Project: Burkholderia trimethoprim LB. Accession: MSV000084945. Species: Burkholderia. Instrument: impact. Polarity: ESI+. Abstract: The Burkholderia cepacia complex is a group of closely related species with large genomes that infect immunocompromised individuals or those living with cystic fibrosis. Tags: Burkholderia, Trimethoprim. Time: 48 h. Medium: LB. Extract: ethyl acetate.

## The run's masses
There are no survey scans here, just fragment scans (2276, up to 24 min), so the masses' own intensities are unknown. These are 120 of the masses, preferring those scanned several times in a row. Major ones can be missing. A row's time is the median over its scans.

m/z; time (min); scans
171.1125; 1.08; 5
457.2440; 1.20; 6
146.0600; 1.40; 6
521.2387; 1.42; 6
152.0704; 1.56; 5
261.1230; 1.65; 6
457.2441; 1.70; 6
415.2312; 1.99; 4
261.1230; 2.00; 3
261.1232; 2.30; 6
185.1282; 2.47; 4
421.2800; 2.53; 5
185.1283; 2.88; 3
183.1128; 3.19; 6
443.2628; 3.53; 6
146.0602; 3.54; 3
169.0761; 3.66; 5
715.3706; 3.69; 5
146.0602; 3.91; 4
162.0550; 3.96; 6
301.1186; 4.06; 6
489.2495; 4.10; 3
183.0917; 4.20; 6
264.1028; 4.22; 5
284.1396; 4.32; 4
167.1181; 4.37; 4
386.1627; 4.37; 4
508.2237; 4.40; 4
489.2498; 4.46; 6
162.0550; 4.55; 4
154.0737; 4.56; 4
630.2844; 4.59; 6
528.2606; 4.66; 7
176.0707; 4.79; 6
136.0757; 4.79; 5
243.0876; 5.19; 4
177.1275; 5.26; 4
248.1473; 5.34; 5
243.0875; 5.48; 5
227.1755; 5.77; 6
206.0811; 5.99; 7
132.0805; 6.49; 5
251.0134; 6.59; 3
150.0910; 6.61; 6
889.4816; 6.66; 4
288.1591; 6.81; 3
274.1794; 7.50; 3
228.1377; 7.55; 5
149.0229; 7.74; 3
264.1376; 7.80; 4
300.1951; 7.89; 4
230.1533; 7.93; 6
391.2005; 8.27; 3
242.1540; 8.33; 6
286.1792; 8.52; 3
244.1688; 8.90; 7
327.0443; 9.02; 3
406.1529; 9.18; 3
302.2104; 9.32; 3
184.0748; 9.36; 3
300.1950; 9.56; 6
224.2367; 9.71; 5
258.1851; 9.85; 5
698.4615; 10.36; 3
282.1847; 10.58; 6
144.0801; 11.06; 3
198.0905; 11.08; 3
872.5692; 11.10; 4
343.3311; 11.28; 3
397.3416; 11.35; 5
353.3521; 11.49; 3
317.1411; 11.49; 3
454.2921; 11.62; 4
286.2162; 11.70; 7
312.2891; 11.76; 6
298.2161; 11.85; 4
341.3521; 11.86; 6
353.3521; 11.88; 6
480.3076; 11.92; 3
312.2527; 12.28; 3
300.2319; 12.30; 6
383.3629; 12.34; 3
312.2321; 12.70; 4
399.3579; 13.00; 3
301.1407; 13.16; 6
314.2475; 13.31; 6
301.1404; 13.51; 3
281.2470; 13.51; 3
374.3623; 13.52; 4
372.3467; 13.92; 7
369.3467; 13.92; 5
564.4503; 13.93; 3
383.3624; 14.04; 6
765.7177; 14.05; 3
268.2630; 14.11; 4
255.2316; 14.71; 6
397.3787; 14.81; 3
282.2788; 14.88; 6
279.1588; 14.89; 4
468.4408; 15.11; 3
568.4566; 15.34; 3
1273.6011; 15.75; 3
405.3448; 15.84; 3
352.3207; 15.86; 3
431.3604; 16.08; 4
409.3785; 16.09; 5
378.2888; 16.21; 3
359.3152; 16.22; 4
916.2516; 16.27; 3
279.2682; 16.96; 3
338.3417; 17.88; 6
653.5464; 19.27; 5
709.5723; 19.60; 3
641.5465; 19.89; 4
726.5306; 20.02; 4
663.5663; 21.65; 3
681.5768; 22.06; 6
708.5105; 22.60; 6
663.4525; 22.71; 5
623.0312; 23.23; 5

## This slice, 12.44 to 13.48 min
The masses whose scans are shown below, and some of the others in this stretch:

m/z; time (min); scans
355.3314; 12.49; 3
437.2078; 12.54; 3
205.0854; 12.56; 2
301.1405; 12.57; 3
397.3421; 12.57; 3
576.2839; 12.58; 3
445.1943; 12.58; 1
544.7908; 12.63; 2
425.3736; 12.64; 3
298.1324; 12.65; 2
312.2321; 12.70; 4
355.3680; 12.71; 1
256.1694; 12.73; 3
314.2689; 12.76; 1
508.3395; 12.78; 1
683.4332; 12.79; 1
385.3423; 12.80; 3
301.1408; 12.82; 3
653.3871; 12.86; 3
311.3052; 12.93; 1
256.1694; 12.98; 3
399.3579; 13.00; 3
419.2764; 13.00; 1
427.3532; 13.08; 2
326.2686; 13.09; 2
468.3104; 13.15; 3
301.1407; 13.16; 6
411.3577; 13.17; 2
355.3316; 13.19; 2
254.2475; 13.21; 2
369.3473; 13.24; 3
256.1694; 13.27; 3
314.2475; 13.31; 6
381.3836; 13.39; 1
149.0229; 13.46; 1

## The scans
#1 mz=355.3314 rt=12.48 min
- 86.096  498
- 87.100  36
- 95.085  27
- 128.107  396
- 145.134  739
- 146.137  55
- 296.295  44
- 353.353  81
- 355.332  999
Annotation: C21H43N2O2+; most likely C21H42N2O2 as [M+H]+. No structure assigned. (p = 0.99). Likely class: Carboximidic acids and derivatives.
Annotated peaks:
  86.096: C5H12N+
  128.107: C7H14NO+
  145.134: C7H17N2O+
  296.295: C19H38NO+ (C2H5NO lost)
  355.332: C21H43N2O2+ (precursor)
Ranked candidates for C21H42N2O2 [M+H]+:
  CCCCCCCCCCCCCC(=O)NCCCCCNC(C)=O (in silico) 20%
  something else 80%

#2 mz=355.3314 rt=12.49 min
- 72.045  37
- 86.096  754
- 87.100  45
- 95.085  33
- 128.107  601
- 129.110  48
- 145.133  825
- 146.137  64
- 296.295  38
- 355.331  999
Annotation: C21H43N2O2+; most likely C21H42N2O2 as [M+H]+. No structure assigned. (p = 0.99). Likely class: Carboximidic acids and derivatives.
Annotated peaks:
  72.045: C3H6NO+
  86.096: C5H12N+
  95.085: C7H11+
  128.107: C7H14NO+
  145.133: C7H17N2O+
  296.295: C19H38NO+ (C2H5NO lost)
  355.331: C21H43N2O2+ (precursor)
Ranked candidates for C21H42N2O2 [M+H]+:
  CCCCCCCCCCCCCC(=O)NCCCCCNC(C)=O (in silico) 20%
  something else 80%

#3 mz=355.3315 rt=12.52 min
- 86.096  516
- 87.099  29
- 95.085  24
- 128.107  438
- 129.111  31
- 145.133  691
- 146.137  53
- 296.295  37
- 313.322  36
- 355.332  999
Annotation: C21H43N2O2+; most likely C21H42N2O2 as [M+H]+. No structure assigned. (p = 0.99). Likely class: Carboximidic acids and derivatives.
Annotated peaks:
  86.096: C5H12N+
  128.107: C7H14NO+
  145.133: C7H17N2O+
  296.295: C19H38NO+ (C2H5NO lost)
  313.322: C19H41N2O+ (C2H2O lost)
  355.332: C21H43N2O2+ (precursor)
Ranked candidates for C21H42N2O2 [M+H]+:
  CCCCCCCCCCCCCC(=O)NCCCCCNC(C)=O (in silico) 20%
  something else 80%

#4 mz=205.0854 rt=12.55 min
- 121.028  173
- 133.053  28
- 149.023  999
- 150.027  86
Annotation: Ion formula C12H13O3+; adduct and structure open. (p = 0.99).
Annotated peaks:
  121.028: C7H5O2+ (C5H8O lost)
  149.023: C8H5O3+ (C4H8 lost)
Ranked candidates for C12H14O4 [M+H-H2O]+:
  Monobutyl phthalate, CCCCOC(=O)c1ccccc1C(=O)O 42%
  something else 58%

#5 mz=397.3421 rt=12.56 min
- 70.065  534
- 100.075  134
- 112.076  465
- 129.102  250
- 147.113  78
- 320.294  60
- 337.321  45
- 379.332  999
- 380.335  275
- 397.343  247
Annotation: C23H45N2O3+; most likely C23H44N2O3 as [M+H]+. No structure assigned. (p = 0.86). Likely class: Carboxylic acids and derivatives.
Annotated peaks:
  70.065: C4H8N+
  100.075: C5H10NO+
  112.076: C6H10NO+
  129.102: C6H13N2O+
  147.113: C6H15N2O2+
  320.294: C21H38NO+ (C2H7NO2 lost)
  337.321: C21H41N2O+ (C2H4O2 lost)
  379.332: C23H43N2O2+ (H2O lost)
  397.343: C23H45N2O3+ (precursor)

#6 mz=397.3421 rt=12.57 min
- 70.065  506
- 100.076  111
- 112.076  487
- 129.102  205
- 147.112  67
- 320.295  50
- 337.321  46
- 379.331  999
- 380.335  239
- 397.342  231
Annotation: C23H45N2O3+; most likely C23H44N2O3 as [M+H]+. No structure assigned. (p = 0.86). Likely class: Carboxylic acids and derivatives.
Annotated peaks:
  70.065: C4H8N+
  100.076: C5H10NO+
  112.076: C6H10NO+
  129.102: C6H13N2O+
  147.112: C6H15N2O2+
  320.295: C21H38NO+ (C2H7NO2 lost)
  337.321: C21H41N2O+ (C2H4O2 lost)
  379.331: C23H43N2O2+ (H2O lost)
  397.342: C23H45N2O3+ (precursor)

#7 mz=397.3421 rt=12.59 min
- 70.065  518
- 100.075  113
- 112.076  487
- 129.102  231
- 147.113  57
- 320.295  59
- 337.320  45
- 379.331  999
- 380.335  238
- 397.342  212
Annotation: C23H45N2O3+; most likely C23H44N2O3 as [M+H]+. No structure assigned. (p = 0.86). Likely class: Carboxylic acids and derivatives.
Annotated peaks:
  70.065: C4H8N+
  100.075: C5H10NO+
  112.076: C6H10NO+
  129.102: C6H13N2O+
  147.113: C6H15N2O2+
  320.295: C21H38NO+ (C2H7NO2 lost)
  337.320: C21H41N2O+ (C2H4O2 lost)
  379.331: C23H43N2O2+ (H2O lost)
  397.342: C23H45N2O3+ (precursor)

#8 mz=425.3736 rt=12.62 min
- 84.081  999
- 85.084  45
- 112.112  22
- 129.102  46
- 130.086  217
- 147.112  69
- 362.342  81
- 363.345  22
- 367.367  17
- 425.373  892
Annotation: Level 3: related to the [M+H]+ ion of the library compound, CCCCCCCCCCCCCCC(=O)NC(CCCCN)C(=O)O, with +C4H6 (+54.0470 Da). 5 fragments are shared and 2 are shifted. That gives C25H48N2O3 ([M+H]+).
Annotated peaks:
  84.081: C5H10N+
  129.102: C6H13N2O+
  130.086: C6H12NO2+
  147.112: C6H15N2O2+
  362.342: C24H44NO+ (CH5NO2 lost)
  425.373: C25H49N2O3+ (precursor)

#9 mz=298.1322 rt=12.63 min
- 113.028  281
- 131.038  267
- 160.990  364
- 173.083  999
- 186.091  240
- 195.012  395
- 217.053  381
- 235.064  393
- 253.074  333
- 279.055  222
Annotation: Reads as calcium adduct ion (CaC13H24NO4+). (p = 0.72)

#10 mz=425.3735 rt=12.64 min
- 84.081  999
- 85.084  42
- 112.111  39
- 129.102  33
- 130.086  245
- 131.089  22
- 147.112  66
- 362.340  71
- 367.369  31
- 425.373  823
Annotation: C25H49N2O3+; most likely C25H48N2O3 as [M+H]+. No structure assigned. (p = 0.97). Likely class: Carboxylic acids and derivatives.
Annotated peaks:
  84.081: C5H10N+
  130.086: C6H12NO2+
  147.112: C6H15N2O2+
  362.340: C24H44NO+ (CH5NO2 lost)
  425.373: C25H49N2O3+ (precursor)

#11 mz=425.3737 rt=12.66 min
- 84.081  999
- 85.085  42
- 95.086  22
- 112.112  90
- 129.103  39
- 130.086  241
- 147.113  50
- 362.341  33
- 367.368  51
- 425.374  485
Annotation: C25H49N2O3+; most likely C25H48N2O3 as [M+H]+. No structure assigned. (p = 0.97). Likely class: Carboxylic acids and derivatives.
Annotated peaks:
  84.081: C5H10N+
  112.112: C7H14N+
  130.086: C6H12NO2+
  147.113: C6H15N2O2+
  367.368: C23H47N2O+ (C2H2O2 lost)
  425.374: C25H49N2O3+ (precursor)

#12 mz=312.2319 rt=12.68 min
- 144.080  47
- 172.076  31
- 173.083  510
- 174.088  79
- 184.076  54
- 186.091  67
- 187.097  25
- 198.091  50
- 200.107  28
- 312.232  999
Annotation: [M+H]+ of C21H29NO; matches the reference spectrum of C(CCC=CCc1[nH]c2ccccc2c(=O)c1C)CCCCC. Branching and double-bond position are not determined by this spectrum.
Annotated peaks:
  144.080: C10H10N+
  172.076: C11H10NO+
  173.083: C11H11NO+•
  184.076: C12H10NO+
  186.091: C12H12NO+
  198.091: C13H12NO+
  200.107: C13H14NO+
  312.232: C21H30NO+ (precursor)

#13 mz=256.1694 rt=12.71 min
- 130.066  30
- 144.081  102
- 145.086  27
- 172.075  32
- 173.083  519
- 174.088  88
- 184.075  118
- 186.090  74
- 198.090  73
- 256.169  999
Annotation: Ion formula C17H22NO+; adduct and structure open. (p = 1.00). Likely class: Quinolines and derivatives.
Annotated peaks:
  130.066: C9H8N+
  144.081: C10H10N+
  172.075: C11H10NO+ (C6H12 lost)
  173.083: C11H11NO+•
  184.075: C12H10NO+ (C5H12 lost)
  186.090: C12H12NO+ (C5H10 lost)
  198.090: C13H12NO+ (C4H10 lost)
  256.169: C17H22NO+ (precursor)

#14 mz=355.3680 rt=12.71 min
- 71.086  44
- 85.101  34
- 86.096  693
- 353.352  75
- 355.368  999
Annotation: Ion formula C22H47N2O+; adduct and structure open. (p = 0.97).
Annotated peaks:
  71.086: C5H11+
  85.101: C6H13+
  86.096: C5H12N+
  355.368: C22H47N2O+ (precursor)

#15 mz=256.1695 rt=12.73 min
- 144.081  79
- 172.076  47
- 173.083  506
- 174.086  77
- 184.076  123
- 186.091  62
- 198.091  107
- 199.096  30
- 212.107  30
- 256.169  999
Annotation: Ion formula C17H22NO+; adduct and structure open. (p = 1.00). Likely class: Quinolines and derivatives.
Annotated peaks:
  144.081: C10H10N+
  172.076: C11H10NO+ (C6H12 lost)
  173.083: C11H11NO+•
  184.076: C12H10NO+ (C5H12 lost)
  186.091: C12H12NO+ (C5H10 lost)
  198.091: C13H12NO+ (C4H10 lost)
  212.107: C14H14NO+ (C3H8 lost)
  256.169: C17H22NO+ (precursor)

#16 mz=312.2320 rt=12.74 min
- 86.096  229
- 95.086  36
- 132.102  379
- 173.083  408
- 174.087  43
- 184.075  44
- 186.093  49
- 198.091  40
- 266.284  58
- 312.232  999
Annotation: C21H30NO+; most likely C21H29NO as [M+H]+. No structure assigned. (p = 0.94). Likely class: Quinolines and derivatives.
Annotated peaks:
  86.096: C5H12N+
  95.086: C7H11+
  173.083: C11H11NO+•
  184.075: C12H10NO+
  198.091: C13H12NO+
  312.232: C21H30NO+ (precursor)
Ranked candidates for C21H29NO [M+H]+:
  CCCCCCCCC=CCc1[nH]c2ccccc2c(=O)c1C 34%
  CCCCCCCC=CCCc1cc(=O)c2ccccc2n1C (in silico) 6%
  something else 60%

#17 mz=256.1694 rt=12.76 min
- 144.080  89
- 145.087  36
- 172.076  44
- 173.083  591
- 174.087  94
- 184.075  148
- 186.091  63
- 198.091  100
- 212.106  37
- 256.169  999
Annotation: Ion formula C17H22NO+; adduct and structure open. (p = 1.00). Likely class: Quinolines and derivatives.
Annotated peaks:
  144.080: C10H10N+
  172.076: C11H10NO+ (C6H12 lost)
  173.083: C11H11NO+•
  184.075: C12H10NO+ (C5H12 lost)
  186.091: C12H12NO+ (C5H10 lost)
  198.091: C13H12NO+ (C4H10 lost)
  212.106: C14H14NO+ (C3H8 lost)
  256.169: C17H22NO+ (precursor)

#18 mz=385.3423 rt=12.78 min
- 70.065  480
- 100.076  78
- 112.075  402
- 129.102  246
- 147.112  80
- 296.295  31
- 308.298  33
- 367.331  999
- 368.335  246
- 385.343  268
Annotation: C22H45N2O3+; most likely C22H44N2O3 as [M+H]+. No structure assigned. (p = 0.95). Likely class: Carboxylic acids and derivatives.
Annotated peaks:
  70.065: C4H8N+
  100.076: C5H10NO+
  112.075: C6H10NO+
  129.102: C6H13N2O+
  147.112: C6H15N2O2+
  367.331: C22H43N2O2+ (H2O lost)
  385.343: C22H45N2O3+ (precursor)

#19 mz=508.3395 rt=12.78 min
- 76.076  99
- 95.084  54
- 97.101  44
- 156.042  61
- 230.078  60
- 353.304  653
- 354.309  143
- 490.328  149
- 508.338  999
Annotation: C25H51NO7P+; most likely C25H50NO7P as [M+H]+. No structure assigned. (p = 0.80). Likely class: Glycerophospholipids.
Annotated peaks:
  76.076: C3H10NO+
  97.101: C7H13+
  156.042: C3H11NO4P+
  230.078: C6H17NO6P+
  353.304: C22H41O3+
  490.328: C25H49NO6P+ (H2O lost)
  508.338: C25H51NO7P+ (precursor)
Ranked candidates for C25H50NO7P [M+H]+:
  CCCCCCCCCC=CCCCCCCCC(=O)OCC(O)COP(=O)(O)OCCNC (in silico) 15%
  CCCCCCC1CC1CCCCCCCCCC(=O)OCC(O)COP(=O)(O)OCCNC (in silico) 4%
  something else 81%

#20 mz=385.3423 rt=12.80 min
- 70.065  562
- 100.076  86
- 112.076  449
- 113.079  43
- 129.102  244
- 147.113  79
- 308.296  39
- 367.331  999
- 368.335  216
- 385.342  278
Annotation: C22H45N2O3+; most likely C22H44N2O3 as [M+H]+. No structure assigned. (p = 0.95). Likely class: Carboxylic acids and derivatives.
Annotated peaks:
  70.065: C4H8N+
  100.076: C5H10NO+
  112.076: C6H10NO+
  129.102: C6H13N2O+
  147.113: C6H15N2O2+
  367.331: C22H43N2O2+ (H2O lost)
  385.342: C22H45N2O3+ (precursor)

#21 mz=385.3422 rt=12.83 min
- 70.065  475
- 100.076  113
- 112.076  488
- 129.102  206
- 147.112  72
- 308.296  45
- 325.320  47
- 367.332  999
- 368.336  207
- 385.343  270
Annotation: C22H45N2O3+; most likely C22H44N2O3 as [M+H]+. No structure assigned. (p = 0.95). Likely class: Carboxylic acids and derivatives.
Annotated peaks:
  70.065: C4H8N+
  100.076: C5H10NO+
  112.076: C6H10NO+
  129.102: C6H13N2O+
  147.112: C6H15N2O2+
  308.296: C20H38NO+ (C2H7NO2 lost)
  325.320: C20H41N2O+ (C2H4O2 lost)
  367.332: C22H43N2O2+ (H2O lost)
  385.343: C22H45N2O3+ (precursor)

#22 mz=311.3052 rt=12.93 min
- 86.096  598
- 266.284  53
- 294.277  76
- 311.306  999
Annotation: C19H39N2O+; most likely C19H38N2O as [M+H]+. No structure assigned. (p = 0.79).
Annotated peaks:
  86.096: C5H12N+
  266.284: C18H36N+ (CH3NO lost)
  294.277: C19H36NO+ (NH3 lost)
  311.306: C19H39N2O+ (precursor)

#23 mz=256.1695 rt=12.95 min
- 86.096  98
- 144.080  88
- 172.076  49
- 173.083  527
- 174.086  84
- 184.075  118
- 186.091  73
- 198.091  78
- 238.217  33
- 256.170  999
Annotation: Ion formula C17H22NO+; adduct and structure open. (p = 1.00). Likely class: Quinolines and derivatives.
Annotated peaks:
  86.096: C5H12N+
  144.080: C10H10N+
  172.076: C11H10NO+ (C6H12 lost)
  173.083: C11H11NO+•
  184.075: C12H10NO+ (C5H12 lost)
  186.091: C12H12NO+ (C5H10 lost)
  198.091: C13H12NO+ (C4H10 lost)
  256.170: C17H22NO+ (precursor)

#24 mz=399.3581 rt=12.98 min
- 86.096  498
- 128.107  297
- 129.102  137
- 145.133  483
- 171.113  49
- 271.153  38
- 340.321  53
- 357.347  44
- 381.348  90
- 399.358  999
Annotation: C23H47N2O3+; most likely C23H46N2O3 as [M+H]+. No structure assigned. (p = 0.99).
Annotated peaks:
  86.096: C5H12N+
  128.107: C7H14NO+
  129.102: C6H13N2O+
  145.133: C7H17N2O+
  171.113: C8H15N2O2+
  340.321: C21H42NO2+ (C2H5NO lost)
  357.347: C21H45N2O2+ (C2H2O lost)
  381.348: C23H45N2O2+ (H2O lost)
  399.358: C23H47N2O3+ (precursor)
Ranked candidates for C23H46N2O3 [M+H]+:
  CCCCCCCCCCCCCCC(O)C(=O)NCCCCCNC(C)=O (in silico) 11%
  CCCCCCCCCCCCCC(O)CC(=O)NCCCCCNC(C)=O (in silico) 7%
  something else 82%

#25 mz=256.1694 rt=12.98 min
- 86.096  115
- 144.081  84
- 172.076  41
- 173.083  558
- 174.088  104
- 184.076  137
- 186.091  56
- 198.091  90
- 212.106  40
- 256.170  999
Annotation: 2-(2-Heptenyl)-3-methyl-4-quinolinol, C17H21NO, [M+H]+, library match (level 2). SMILES CCCCC=CCc1[nH]c2ccccc2c(=O)c1C. Class: Organoheterocyclic compounds > Quinolines and derivatives.
Annotated peaks:
  144.081: C10H10N+
  172.076: C11H10NO+ from *Cc1[nH]c2ccccc2c(=O)c1C
  173.083: C11H11NO+•
  184.076: C12H10NO+ (C5H12 lost)
  186.091: C12H12NO+ (C5H10 lost)
  198.091: C13H12NO+ from *C=CCc1[nH]c2ccccc2c(=O)c1C
  212.106: C14H14NO+ (C3H8 lost)
  256.170: C17H22NO+ (precursor)

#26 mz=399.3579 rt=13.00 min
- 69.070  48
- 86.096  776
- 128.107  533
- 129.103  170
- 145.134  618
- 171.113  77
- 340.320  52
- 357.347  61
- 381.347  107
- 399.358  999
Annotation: C23H47N2O3+; most likely C23H46N2O3 as [M+H]+. No structure assigned. (p = 0.99).
Annotated peaks:
  69.070: C5H9+
  86.096: C5H12N+
  128.107: C7H14NO+
  145.134: C7H17N2O+
  171.113: C8H15N2O2+
  340.320: C21H42NO2+ (C2H5NO lost)
  357.347: C21H45N2O2+ (C2H2O lost)
  381.347: C23H45N2O2+ (H2O lost)
  399.358: C23H47N2O3+ (precursor)
Ranked candidates for C23H46N2O3 [M+H]+:
  CCCCCCCCCCCCCCC(O)C(=O)NCCCCCNC(C)=O (in silico) 11%
  CCCCCCCCCCCCCC(O)CC(=O)NCCCCCNC(C)=O (in silico) 7%
  something else 82%

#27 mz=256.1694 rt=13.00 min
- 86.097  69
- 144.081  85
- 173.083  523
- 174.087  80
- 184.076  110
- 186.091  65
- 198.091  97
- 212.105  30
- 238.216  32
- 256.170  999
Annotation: Ion formula C17H22NO+; adduct and structure open. (p = 1.00). Likely class: Quinolines and derivatives.
Annotated peaks:
  86.097: C5H12N+
  144.081: C10H10N+
  173.083: C11H11NO+•
  184.076: C12H10NO+ (C5H12 lost)
  186.091: C12H12NO+ (C5H10 lost)
  198.091: C13H12NO+ (C4H10 lost)
  256.170: C17H22NO+ (precursor)

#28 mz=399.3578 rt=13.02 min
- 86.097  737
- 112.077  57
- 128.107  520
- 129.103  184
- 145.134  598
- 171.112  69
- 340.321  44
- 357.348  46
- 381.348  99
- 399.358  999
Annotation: C23H47N2O3+; most likely C23H46N2O3 as [M+H]+. No structure assigned. (p = 0.99).
Annotated peaks:
  86.097: C5H12N+
  112.077: C6H10NO+
  128.107: C7H14NO+
  129.103: C6H13N2O+
  145.134: C7H17N2O+
  171.112: C8H15N2O2+
  340.321: C21H42NO2+ (C2H5NO lost)
  357.348: C21H45N2O2+ (C2H2O lost)
  381.348: C23H45N2O2+ (H2O lost)
  399.358: C23H47N2O3+ (precursor)
Ranked candidates for C23H46N2O3 [M+H]+:
  CCCCCCCCCCCCCCC(O)C(=O)NCCCCCNC(C)=O (in silico) 11%
  CCCCCCCCCCCCCC(O)CC(=O)NCCCCCNC(C)=O (in silico) 7%
  something else 82%

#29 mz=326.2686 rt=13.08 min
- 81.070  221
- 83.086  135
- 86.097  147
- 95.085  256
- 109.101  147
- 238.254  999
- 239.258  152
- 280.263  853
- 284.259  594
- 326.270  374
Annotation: C19H36NO3+; most likely C19H35NO3 as [M+H]+. No structure assigned. (p = 0.91). Likely class: Carboxylic acids and derivatives.
Annotated peaks:
  81.070: C6H9+
  83.086: C6H11+
  86.097: C5H12N+
  95.085: C7H11+
  109.101: C8H13+
  238.254: C16H32N+ (C3H4O3 lost)
  280.263: C18H34NO+ (CH2O2 lost)
  284.259: C17H34NO2+ (C2H2O lost)
  326.270: C19H36NO3+ (precursor)
Ranked candidates for C19H35NO3 [M+H]+:
  CCCCCCC=CCCCCCCCC(NC(C)=O)C(=O)O (in silico) 12%
  something else 88%

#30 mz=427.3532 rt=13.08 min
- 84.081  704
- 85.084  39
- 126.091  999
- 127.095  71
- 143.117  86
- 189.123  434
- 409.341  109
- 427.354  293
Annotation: C24H47N2O4+; most likely C24H46N2O4 as [M+H]+. No structure assigned. (p = 0.99). Likely class: Carboxylic acids and derivatives.
Annotated peaks:
  84.081: C5H10N+
  126.091: C7H12NO+
  143.117: C7H15N2O+
  189.123: C8H17N2O3+
  409.341: C24H45N2O3+ (H2O lost)
  427.354: C24H47N2O4+ (precursor)
Ranked candidates for C24H46N2O4 [M+H]+:
  6-acetamido-2-(hexadecanoylamino)hexanoic acid, CCCCCCCCCCCCCCCC(=O)NC(CCCCNC(C)=O)C(=O)O 28%
  2-acetamido-6-(hexadecanoylamino)hexanoic acid, CCCCCCCCCCCCCCCC(=O)NCCCCC(NC(C)=O)C(=O)O 25%
  something else 47%

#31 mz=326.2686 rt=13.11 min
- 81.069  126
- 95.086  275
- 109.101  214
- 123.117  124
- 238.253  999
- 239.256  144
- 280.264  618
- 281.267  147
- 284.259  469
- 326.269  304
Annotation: C19H36NO3+; most likely C19H35NO3 as [M+H]+. No structure assigned. (p = 0.91). Likely class: Carboxylic acids and derivatives.
Annotated peaks:
  81.069: C6H9+
  95.086: C7H11+
  109.101: C8H13+
  123.117: C9H15+
  238.253: C16H32N+ (C3H4O3 lost)
  280.264: C18H34NO+ (CH2O2 lost)
  284.259: C17H34NO2+ (C2H2O lost)
  326.269: C19H36NO3+ (precursor)
Ranked candidates for C19H35NO3 [M+H]+:
  CCCCCCC=CCCCCCCCC(NC(C)=O)C(=O)O (in silico) 12%
  something else 88%

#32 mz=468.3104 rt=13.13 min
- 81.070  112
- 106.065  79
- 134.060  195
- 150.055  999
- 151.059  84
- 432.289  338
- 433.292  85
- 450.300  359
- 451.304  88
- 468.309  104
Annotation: Ion formula C29H42NO4+; adduct and structure open. (p = 0.99). Likely class: Prenol lipids.
Annotated peaks:
  81.070: C6H9+
  106.065: C7H8N+
  134.060: C8H8NO+
  150.055: C8H8NO2+
  432.289: C29H38NO2+ (2 H2O lost)
  450.300: C29H40NO3+ (H2O lost)
  468.309: C29H42NO4+ (precursor)

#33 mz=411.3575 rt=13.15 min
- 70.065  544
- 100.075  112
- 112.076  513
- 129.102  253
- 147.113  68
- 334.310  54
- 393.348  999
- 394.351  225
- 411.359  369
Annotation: C24H47N2O3+; most likely C24H46N2O3 as [M+H]+. No structure assigned. (p = 0.72).
Annotated peaks:
  70.065: C4H8N+
  100.075: C5H10NO+
  112.076: C6H10NO+
  129.102: C6H13N2O+
  147.113: C6H15N2O2+
  334.310: C22H40NO+ (C2H7NO2 lost)
  393.348: C24H45N2O2+ (H2O lost)
  411.359: C24H47N2O3+ (precursor)

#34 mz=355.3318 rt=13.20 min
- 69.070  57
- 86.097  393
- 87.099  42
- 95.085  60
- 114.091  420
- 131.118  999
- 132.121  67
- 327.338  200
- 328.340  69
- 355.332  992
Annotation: C21H43N2O2+; most likely C21H42N2O2 as [M+H]+. No structure assigned. (p = 0.91). Likely class: Carboxylic acids and derivatives.
Annotated peaks:
  69.070: C5H9+
  86.097: C5H12N+
  95.085: C7H11+
  114.091: C6H12NO+
  131.118: C6H15N2O+
  327.338: C20H43N2O+ (CO lost)
  355.332: C21H43N2O2+ (precursor)

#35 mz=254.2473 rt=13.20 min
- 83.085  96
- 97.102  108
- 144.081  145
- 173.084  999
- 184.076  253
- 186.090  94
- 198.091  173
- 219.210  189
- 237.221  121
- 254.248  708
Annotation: Ion formula C16H32NO+; adduct and structure open. A better scan would help confirm this. Much of the strong signal is not assigned to this ion.

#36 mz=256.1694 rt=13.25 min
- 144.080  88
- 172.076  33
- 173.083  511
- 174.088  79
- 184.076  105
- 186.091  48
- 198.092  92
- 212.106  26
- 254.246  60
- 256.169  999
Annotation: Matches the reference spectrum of 2-(2-Heptenyl)-3-methyl-4-quinolinol. Formula C17H21NO, ion [M+H]+, structure CCCCC=CCc1[nH]c2ccccc2c(=O)c1C. (Quinolines and derivatives).
Annotated peaks:
  144.080: C10H10N+
  172.076: C11H10NO+ from *Cc1[nH]c2ccccc2c(=O)c1C
  173.083: C11H11NO+•
  184.076: C12H10NO+ (C5H12 lost)
  186.091: C12H12NO+ (C5H10 lost)
  198.092: C13H12NO+ from *C=CCc1[nH]c2ccccc2c(=O)c1C
  212.106: C14H14NO+ (C3H8 lost)
  256.169: C17H22NO+ (precursor)

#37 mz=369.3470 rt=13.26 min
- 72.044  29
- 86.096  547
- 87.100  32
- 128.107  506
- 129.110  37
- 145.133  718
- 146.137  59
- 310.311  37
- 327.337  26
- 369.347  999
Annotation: C22H45N2O2+; most likely C22H44N2O2 as [M+H]+. No structure assigned. (p = 0.95). Likely class: Carboximidic acids and derivatives.
Annotated peaks:
  72.044: C3H6NO+
  86.096: C5H12N+
  128.107: C7H14NO+
  145.133: C7H17N2O+
  310.311: C20H40NO+ (C2H5NO lost)
  369.347: C22H45N2O2+ (precursor)
Ranked candidates for C22H44N2O2 [M+H]+:
  CCCCCCCCCCCCCCC(=O)NCCCCCNC(C)=O (in silico) 13%
  something else 87%

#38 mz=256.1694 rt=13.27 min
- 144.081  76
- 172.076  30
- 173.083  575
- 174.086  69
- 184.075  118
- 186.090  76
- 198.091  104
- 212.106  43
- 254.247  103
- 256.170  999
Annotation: Ion formula C17H22NO+; adduct and structure open. (p = 1.00). Likely class: Quinolines and derivatives.
Annotated peaks:
  144.081: C10H10N+
  172.076: C11H10NO+ (C6H12 lost)
  173.083: C11H11NO+•
  184.075: C12H10NO+ (C5H12 lost)
  198.091: C13H12NO+ (C4H10 lost)
  256.170: C17H22NO+ (precursor)

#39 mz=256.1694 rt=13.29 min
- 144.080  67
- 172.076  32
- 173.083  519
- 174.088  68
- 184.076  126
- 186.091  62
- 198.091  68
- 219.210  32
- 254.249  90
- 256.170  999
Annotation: Ion formula C17H22NO+; adduct and structure open. (p = 1.00). Likely class: Quinolines and derivatives.
Annotated peaks:
  144.080: C10H10N+
  172.076: C11H10NO+ (C6H12 lost)
  173.083: C11H11NO+•
  184.076: C12H10NO+ (C5H12 lost)
  186.091: C12H12NO+ (C5H10 lost)
  198.091: C13H12NO+ (C4H10 lost)
  256.170: C17H22NO+ (precursor)

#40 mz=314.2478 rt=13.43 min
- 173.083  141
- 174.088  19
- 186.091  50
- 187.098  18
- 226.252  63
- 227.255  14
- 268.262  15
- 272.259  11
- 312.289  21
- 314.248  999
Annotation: Tentatively 3-methyl-2-undecyl-1H-quinolin-4-one, CCCCCCCCCCCc1[nH]c2ccccc2c(=O)c1C or a related isomer (C21H31NO, [M+H]+). (p = 0.56). Likely class: Quinolines and derivatives.
Annotated peaks:
  173.083: C11H11NO+•
  186.091: C12H12NO+
  187.098: C12H13NO+•
  314.248: C21H32NO+ (precursor)

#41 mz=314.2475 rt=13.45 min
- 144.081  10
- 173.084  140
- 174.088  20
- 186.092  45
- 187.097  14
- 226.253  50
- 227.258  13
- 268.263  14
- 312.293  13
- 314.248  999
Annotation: Tentatively 3-methyl-2-undecyl-1H-quinolin-4-one, CCCCCCCCCCCc1[nH]c2ccccc2c(=O)c1C or a related isomer (C21H31NO, [M+H]+). (p = 0.57). Likely class: Quinolines and derivatives.
Annotated peaks:
  144.081: C10H10N+
  173.084: C11H11NO+•
  186.092: C12H12NO+
  314.248: C21H32NO+ (precursor)

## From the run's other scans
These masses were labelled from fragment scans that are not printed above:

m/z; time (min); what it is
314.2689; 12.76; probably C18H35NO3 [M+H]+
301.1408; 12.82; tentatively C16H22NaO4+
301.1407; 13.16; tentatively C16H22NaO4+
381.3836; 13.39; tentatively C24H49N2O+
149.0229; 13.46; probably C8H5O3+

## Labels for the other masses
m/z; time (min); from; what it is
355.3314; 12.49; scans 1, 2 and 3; probably C21H42N2O2 [M+H]+
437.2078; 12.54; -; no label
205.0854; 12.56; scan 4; C12H13O3+
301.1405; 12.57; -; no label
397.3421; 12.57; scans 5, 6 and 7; probably C23H44N2O3 [M+H]+
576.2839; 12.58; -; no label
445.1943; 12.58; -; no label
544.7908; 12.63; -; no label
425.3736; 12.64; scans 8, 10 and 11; probably C25H48N2O3 [M+H]+
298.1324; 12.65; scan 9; probably a calcium adduct ion
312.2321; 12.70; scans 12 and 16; putatively CCCCCCCCC=CCc1[nH]c2ccccc2c(=O)c1C or an isomer, C21H29NO [M+H]+
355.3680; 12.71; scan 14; C22H47N2O+
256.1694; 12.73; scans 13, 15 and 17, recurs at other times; C17H22NO+ (perhaps background, or a peak's tail)
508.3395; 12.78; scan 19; probably C25H50NO7P [M+H]+
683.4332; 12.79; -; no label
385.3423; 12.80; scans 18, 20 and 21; probably C22H44N2O3 [M+H]+
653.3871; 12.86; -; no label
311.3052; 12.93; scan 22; probably C19H38N2O [M+H]+
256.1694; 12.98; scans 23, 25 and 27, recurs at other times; putatively 2-(2-Heptenyl)-3-methyl-4-quinolinol, C17H21NO [M+H]+ (perhaps background, or a peak's tail)
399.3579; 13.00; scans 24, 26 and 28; probably C23H46N2O3 [M+H]+
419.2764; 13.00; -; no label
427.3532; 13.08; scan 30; probably C24H46N2O4 [M+H]+
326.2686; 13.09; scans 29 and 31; probably C19H35NO3 [M+H]+
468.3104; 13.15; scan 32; C29H42NO4+
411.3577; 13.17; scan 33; probably C24H46N2O3 [M+H]+
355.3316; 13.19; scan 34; probably C21H42N2O2 [M+H]+
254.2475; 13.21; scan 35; probably C16H32NO+ (the spectrum may be mixed)
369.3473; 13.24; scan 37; probably C22H44N2O2 [M+H]+
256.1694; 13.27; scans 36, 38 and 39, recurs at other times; putatively 2-(2-Heptenyl)-3-methyl-4-quinolinol, C17H21NO [M+H]+ (perhaps background, or a peak's tail)
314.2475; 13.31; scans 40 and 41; tentatively 3-methyl-2-undecyl-1H-quinolin-4-one or an isomer, C21H31NO [M+H]+